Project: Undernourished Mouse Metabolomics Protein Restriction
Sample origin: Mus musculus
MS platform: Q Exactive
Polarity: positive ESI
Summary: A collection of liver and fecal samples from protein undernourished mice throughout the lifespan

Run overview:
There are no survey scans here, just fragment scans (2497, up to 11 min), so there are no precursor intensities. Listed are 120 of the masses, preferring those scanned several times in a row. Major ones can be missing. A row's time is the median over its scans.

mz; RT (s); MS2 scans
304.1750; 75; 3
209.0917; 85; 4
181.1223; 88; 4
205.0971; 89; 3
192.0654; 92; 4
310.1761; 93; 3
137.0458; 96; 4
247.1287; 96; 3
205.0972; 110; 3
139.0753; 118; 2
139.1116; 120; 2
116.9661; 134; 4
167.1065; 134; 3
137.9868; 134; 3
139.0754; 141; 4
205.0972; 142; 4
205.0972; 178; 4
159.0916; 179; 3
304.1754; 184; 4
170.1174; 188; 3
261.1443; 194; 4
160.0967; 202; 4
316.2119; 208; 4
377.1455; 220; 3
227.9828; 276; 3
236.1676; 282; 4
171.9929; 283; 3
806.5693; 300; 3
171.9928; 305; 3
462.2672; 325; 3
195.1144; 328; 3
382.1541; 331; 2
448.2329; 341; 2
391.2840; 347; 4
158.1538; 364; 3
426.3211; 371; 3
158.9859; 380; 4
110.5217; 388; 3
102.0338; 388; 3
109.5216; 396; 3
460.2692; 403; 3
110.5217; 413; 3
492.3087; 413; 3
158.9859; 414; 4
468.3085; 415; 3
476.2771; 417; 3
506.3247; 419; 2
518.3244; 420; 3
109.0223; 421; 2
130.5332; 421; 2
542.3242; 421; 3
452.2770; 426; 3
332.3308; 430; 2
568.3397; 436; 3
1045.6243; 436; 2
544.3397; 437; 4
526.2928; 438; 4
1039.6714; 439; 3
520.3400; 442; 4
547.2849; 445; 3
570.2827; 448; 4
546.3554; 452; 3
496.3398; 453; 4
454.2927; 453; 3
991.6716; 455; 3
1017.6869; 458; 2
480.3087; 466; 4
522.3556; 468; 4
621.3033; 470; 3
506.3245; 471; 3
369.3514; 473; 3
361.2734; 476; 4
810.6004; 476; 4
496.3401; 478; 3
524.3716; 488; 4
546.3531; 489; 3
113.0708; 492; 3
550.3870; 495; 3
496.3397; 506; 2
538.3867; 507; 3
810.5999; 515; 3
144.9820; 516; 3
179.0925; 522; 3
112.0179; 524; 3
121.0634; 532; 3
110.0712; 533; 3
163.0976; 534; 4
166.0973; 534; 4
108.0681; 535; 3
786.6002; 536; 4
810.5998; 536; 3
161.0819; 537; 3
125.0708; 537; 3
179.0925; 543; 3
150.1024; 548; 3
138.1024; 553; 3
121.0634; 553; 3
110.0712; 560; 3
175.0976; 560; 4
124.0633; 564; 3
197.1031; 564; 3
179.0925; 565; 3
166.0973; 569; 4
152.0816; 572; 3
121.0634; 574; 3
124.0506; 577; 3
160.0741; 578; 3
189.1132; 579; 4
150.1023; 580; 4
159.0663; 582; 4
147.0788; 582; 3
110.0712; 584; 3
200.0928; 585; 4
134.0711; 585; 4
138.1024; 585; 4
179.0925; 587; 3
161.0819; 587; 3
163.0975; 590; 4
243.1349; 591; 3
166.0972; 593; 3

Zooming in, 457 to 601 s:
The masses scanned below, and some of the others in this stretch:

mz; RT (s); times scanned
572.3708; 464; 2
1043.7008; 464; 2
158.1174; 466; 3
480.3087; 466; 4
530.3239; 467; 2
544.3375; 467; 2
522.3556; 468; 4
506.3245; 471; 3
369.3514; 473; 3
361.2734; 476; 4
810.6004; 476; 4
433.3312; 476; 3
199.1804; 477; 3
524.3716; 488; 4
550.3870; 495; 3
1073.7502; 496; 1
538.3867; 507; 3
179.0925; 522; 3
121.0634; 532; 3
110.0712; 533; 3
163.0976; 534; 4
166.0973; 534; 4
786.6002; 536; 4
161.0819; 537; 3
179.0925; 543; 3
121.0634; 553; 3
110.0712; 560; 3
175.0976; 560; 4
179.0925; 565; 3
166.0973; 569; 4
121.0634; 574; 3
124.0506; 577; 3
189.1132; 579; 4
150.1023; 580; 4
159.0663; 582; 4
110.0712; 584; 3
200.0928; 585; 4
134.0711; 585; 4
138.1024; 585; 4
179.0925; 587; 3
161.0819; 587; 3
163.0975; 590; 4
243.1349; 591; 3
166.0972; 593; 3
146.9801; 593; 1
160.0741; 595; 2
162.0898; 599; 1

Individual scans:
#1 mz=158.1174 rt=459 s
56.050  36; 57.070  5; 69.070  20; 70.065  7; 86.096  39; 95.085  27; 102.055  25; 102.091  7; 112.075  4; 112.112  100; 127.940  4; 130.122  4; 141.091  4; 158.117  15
C8H16NO2+; most likely C8H15NO2 as [M+H]+. No structure assigned.
Fragment ions:
  56.050 C3H6N+ (loss of C5H10O2)
  57.070 C4H9+ (loss of C4H7NO2)
  69.070 C5H9+ (loss of C3H7NO2)
  70.065 C4H8N+ (loss of C4H8O2)
  86.096 C5H12N+ (loss of C3H4O2)
  95.085 C7H11+ (loss of CH5NO2)
  102.055 C4H8NO2+ (loss of C4H8)
  102.091 C5H12NO+ (loss of C3H4O)
  112.112 C7H14N+ (loss of CH2O2)
  130.122 C7H16NO+ (loss of CO)
  141.091 C8H13O2+ (loss of NH3)
  158.117 C8H16NO2+ precursor
Ranked candidates for C8H15NO2 [M+H]+:
  2-(ethenylamino)-4-methylpentanoic acid, C=CNC(CC(C)C)C(=O)O (0.13)
  2-methyl-4-(2-methylpropyl)-1,3-oxazolidin-5-one, CC(C)CC1NC(C)OC1=O (0.04)
  other (0.83)

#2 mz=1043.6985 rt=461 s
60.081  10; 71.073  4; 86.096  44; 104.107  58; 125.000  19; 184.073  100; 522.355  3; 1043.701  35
The ion is C52H105N2O14P2+. Likely class: Glycerophospholipids.
Fragment ions:
  60.081 C3H10N+
  86.096 C5H12N+
  104.107 C5H14NO+
  125.000 C2H6O4P+
  184.073 C5H15NO4P+
  1043.701 C52H105N2O14P2+ precursor

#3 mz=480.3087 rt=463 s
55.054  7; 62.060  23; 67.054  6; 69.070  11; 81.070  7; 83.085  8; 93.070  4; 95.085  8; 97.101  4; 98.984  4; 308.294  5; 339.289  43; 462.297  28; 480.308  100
lysophosphatidylethanolamine; LPE 18:1; C23H46NO7P; [M+H]+.
Fragment ions:
  55.054 C4H7+
  62.060 C2H8NO+
  67.054 C5H7+
  69.070 C5H9+
  81.070 C6H9+
  83.085 C6H11+
  93.070 C7H9+
  95.085 C7H11+
  97.101 C7H13+
  98.984 H4O4P+
  308.294 C20H38NO+ (loss of C3H9O6P)
  339.289 C21H39O3+ (loss of C2H8NO4P)
  462.297 C23H45NO6P+ (loss of H2O)
  480.308 C23H47NO7P+ precursor

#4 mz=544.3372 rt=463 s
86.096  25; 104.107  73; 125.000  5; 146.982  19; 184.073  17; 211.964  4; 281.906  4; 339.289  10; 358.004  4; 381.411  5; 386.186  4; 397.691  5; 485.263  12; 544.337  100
C26H52NNaO7P+; most likely C26H52NO7P as [M+Na]+. No structure assigned. Likely class: Glycerophospholipids.
Fragment ions:
  86.096 C5H12N+
  104.107 C5H14NO+
  146.982 C2H5NaO4P+
  339.289 C21H39O3+
  485.263 C23H43NaO7P+ (loss of C3H9N)
  544.337 C26H52NNaO7P+ precursor

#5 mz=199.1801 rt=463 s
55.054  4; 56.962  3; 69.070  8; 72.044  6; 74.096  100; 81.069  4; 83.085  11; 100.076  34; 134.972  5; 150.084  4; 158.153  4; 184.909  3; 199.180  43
C11H23N2O+; most likely C11H22N2O as [M+H]+. No structure assigned. Likely class: Organic carbonic acids and derivatives.
Fragment ions:
  55.054 C4H7+ (loss of C7H16N2O)
  69.070 C5H9+ (loss of C6H14N2O)
  72.044 C3H6NO+ (loss of C8H17N)
  74.096 C4H12N+ (loss of C7H11NO)
  83.085 C6H11+ (loss of C5H12N2O)
  100.076 C5H10NO+ (loss of C6H13N)
  158.153 C9H20NO+ (loss of C2H3N)
  199.180 C11H23N2O+ precursor
Ranked candidates for C11H22N2O [M+H]+:
  3-cyclohexyl-1,1-diethylurea, CCN(CC)C(=O)NC1CCCCC1 (0.20)
  other (0.80)

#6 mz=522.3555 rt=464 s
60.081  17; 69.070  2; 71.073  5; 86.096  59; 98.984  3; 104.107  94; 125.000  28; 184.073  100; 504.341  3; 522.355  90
Elutes with scan 4, and the two masses fit one molecule, C26H52NO7P, as [M+Na]+ there and [M+H]+ here. Level 3: LPC 18:1 | C26H52NO7P | [M+H]+. Double-bond position and branching are not determined.
Fragment ions:
  60.081 C3H10N+
  86.096 C5H12N+
  104.107 C5H14NO+
  125.000 C2H6O4P+
  184.073 C5H15NO4P+
  522.355 C26H53NO7P+ precursor

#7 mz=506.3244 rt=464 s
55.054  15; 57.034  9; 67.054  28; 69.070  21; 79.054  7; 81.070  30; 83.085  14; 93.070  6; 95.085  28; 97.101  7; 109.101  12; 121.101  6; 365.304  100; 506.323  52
Fragments are those of a lysophosphatidylethanolamine. Mass fits LPE 20:2, C25H48NO7P, as [M+H]+.
Fragment ions:
  55.054 C4H7+
  57.034 C3H5O+
  67.054 C5H7+
  69.070 C5H9+
  79.054 C6H7+
  81.070 C6H9+
  83.085 C6H11+
  93.070 C7H9+
  95.085 C7H11+
  97.101 C7H13+
  109.101 C8H13+
  121.101 C9H13+
  365.304 C23H41O3+ (loss of C2H8NO4P)
  506.323 C25H49NO7P+ precursor

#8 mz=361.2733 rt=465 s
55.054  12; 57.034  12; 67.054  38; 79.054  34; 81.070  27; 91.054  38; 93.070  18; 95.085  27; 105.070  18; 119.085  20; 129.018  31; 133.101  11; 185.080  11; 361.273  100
The ion is C23H37O3+.
Fragment ions:
  55.054 C4H7+
  57.034 C3H5O+
  67.054 C5H7+
  79.054 C6H7+
  81.070 C6H9+
  91.054 C7H7+
  93.070 C7H9+
  95.085 C7H11+
  105.070 C8H9+
  119.085 C9H11+
  133.101 C10H13+
  361.273 C23H37O3+ precursor

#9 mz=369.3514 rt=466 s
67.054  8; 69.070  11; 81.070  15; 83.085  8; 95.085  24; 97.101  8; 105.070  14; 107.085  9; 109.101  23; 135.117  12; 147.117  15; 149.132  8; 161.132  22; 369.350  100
The ion is C27H45+. Likely class: Steroids and steroid derivatives.
Fragment ions:
  67.054 C5H7+
  69.070 C5H9+
  81.070 C6H9+
  83.085 C6H11+
  95.085 C7H11+
  97.101 C7H13+
  105.070 C8H9+
  107.085 C8H11+
  109.101 C8H13+
  135.117 C10H15+
  147.117 C11H15+
  149.132 C11H17+
  161.132 C12H17+
  369.350 C27H45+ precursor

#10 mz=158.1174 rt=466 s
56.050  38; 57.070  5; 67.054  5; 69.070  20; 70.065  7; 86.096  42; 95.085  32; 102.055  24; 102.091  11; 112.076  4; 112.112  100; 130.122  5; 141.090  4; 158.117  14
C8H16NO2+; most likely C8H15NO2 as [M+H]+. No structure assigned.
Fragment ions:
  56.050 C3H6N+ (loss of C5H10O2)
  57.070 C4H9+ (loss of C4H7NO2)
  67.054 C5H7+ (loss of C3H9NO2)
  69.070 C5H9+ (loss of C3H7NO2)
  70.065 C4H8N+ (loss of C4H8O2)
  86.096 C5H12N+ (loss of C3H4O2)
  95.085 C7H11+ (loss of CH5NO2)
  102.055 C4H8NO2+ (loss of C4H8)
  102.091 C5H12NO+ (loss of C3H4O)
  112.112 C7H14N+ (loss of CH2O2)
  130.122 C7H16NO+ (loss of CO)
  141.090 C8H13O2+ (loss of NH3)
  158.117 C8H16NO2+ precursor
Ranked candidates for C8H15NO2 [M+H]+:
  2-(ethenylamino)-4-methylpentanoic acid, C=CNC(CC(C)C)C(=O)O (0.13)
  2-methyl-4-(2-methylpropyl)-1,3-oxazolidin-5-one, CC(C)CC1NC(C)OC1=O (0.04)
  other (0.83)

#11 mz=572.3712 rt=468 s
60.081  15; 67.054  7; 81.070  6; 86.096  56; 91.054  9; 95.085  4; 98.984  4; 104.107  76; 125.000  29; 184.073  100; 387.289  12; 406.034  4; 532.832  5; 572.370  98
[M+H]+ of LPC 22:4, C30H54NO7P (rule-based lipid annotation).
Fragment ions:
  60.081 C3H10N+
  67.054 C5H7+
  81.070 C6H9+
  86.096 C5H12N+
  91.054 C7H7+
  104.107 C5H14NO+
  125.000 C2H6O4P+
  184.073 C5H15NO4P+
  387.289 C25H39O3+
  572.370 C30H55NO7P+ precursor

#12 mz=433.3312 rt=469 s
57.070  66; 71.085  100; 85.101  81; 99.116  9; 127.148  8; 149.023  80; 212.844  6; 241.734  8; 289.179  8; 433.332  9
The ion is C27H45O4+. Likely class: Benzene and substituted derivatives.
Fragment ions:
  57.070 C4H9+
  71.085 C5H11+
  85.101 C6H13+
  99.116 C7H15+
  127.148 C9H19+
  149.023 C8H5O3+
  289.179 C18H25O3+ (loss of C9H20O)
  433.332 C27H45O4+ precursor

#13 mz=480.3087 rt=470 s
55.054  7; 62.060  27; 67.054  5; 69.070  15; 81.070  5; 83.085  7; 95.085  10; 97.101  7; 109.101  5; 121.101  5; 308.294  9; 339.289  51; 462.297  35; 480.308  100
[M+H]+ of LPE 18:1, C23H46NO7P (rule-based lipid annotation).
Fragment ions:
  55.054 C4H7+
  62.060 C2H8NO+
  67.054 C5H7+
  69.070 C5H9+
  81.070 C6H9+
  83.085 C6H11+
  95.085 C7H11+
  97.101 C7H13+
  109.101 C8H13+
  121.101 C9H13+
  308.294 C20H38NO+ (loss of C3H9O6P)
  339.289 C21H39O3+ (loss of C2H8NO4P)
  462.297 C23H45NO6P+ (loss of H2O)
  480.308 C23H47NO7P+ precursor

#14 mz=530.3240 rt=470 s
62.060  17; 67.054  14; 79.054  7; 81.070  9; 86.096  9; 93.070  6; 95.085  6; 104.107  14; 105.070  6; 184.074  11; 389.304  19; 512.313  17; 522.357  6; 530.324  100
The ion is C27H49NO7P+. Likely class: Glycerophospholipids.
Fragment ions:
  62.060 C2H8NO+
  67.054 C5H7+
  79.054 C6H7+
  81.070 C6H9+
  86.096 C5H12N+
  93.070 C7H9+
  95.085 C7H11+
  104.107 C5H14NO+
  105.070 C8H9+
  184.074 C5H15NO4P+
  389.304 C25H41O3+ (loss of C2H8NO4P)
  512.313 C27H47NO6P+ (loss of H2O)
  530.324 C27H49NO7P+ precursor

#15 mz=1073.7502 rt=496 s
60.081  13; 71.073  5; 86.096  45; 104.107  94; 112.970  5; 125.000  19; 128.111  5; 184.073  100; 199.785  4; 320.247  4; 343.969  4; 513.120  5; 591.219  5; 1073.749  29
By mass alone: 104.107 C5H14NO+, 86.096 C5H12N+, 60.081 C3H10N+.

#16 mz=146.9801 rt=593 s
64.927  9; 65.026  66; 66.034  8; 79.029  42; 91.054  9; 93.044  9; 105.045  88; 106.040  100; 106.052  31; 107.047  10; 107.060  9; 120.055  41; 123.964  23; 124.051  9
Reads as inorganic or metal-containing ion. This scan alone may not settle the call.

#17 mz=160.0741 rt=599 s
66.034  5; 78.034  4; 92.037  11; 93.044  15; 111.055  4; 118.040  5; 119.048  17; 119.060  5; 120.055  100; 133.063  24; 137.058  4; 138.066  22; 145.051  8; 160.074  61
Losses from the precursor: HCN to 133.063. By mass alone: 145.051 C7H5N4+, 120.055 C6H6N3+, 118.040 C6H4N3+, 93.044 C5H5N2+.

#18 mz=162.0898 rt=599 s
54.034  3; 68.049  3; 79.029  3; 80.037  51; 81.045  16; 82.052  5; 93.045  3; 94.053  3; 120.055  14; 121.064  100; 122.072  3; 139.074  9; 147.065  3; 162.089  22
By mass alone: 120.055 C6H6N3+.

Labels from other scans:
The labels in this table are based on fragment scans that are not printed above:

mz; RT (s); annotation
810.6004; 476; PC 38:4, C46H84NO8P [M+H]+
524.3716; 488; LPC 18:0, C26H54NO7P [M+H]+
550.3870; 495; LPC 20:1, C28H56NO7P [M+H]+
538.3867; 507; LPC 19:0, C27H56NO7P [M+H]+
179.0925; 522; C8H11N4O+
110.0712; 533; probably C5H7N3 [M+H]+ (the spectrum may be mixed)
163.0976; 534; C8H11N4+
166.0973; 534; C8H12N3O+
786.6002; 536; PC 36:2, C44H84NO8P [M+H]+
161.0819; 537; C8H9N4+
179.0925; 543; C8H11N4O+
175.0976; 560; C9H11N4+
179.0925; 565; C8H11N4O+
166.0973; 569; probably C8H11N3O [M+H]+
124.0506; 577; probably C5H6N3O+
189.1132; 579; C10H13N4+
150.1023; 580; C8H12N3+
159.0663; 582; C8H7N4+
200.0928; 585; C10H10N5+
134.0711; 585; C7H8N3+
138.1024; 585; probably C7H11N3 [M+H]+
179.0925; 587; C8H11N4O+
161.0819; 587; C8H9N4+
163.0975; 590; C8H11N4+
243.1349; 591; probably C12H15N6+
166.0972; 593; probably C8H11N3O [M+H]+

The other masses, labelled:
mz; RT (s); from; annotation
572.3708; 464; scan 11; LPC 22:4, C30H54NO7P [M+H]+
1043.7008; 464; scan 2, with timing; probably [2M+H]+ of the molecule that gives 522.3556 (LPC 18:1)
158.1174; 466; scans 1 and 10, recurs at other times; probably C8H15NO2 [M+H]+ (perhaps background, or a peak's tail)
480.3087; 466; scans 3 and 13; LPE 18:1, C23H46NO7P [M+H]+
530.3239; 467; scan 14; C27H49NO7P+
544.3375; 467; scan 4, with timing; probably [M+Na]+ of the molecule that gives 522.3556 (LPC 18:1)
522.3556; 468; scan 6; LPC 18:1, C26H52NO7P [M+H]+
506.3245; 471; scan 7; LPE 20:2, C25H48NO7P [M+H]+
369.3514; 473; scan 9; C27H45+
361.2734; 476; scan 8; C23H37O3+
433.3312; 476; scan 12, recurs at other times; C27H45O4+ (perhaps background, or a peak's tail)
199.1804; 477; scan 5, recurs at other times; probably C11H22N2O [M+H]+ (perhaps background, or a peak's tail)
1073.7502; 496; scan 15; unknown
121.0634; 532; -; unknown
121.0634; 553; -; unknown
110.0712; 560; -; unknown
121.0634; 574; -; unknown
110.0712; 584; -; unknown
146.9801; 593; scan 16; probably an inorganic or metal-containing ion
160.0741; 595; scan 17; unknown
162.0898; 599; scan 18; unknown

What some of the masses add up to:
- At 468 s, 3 masses probably come from one molecule, LPC 18:1 (C26H52NO7P): 522.3556 [M+H]+, 544.3375 [M+Na]+ and 1043.7008 [2M+H]+.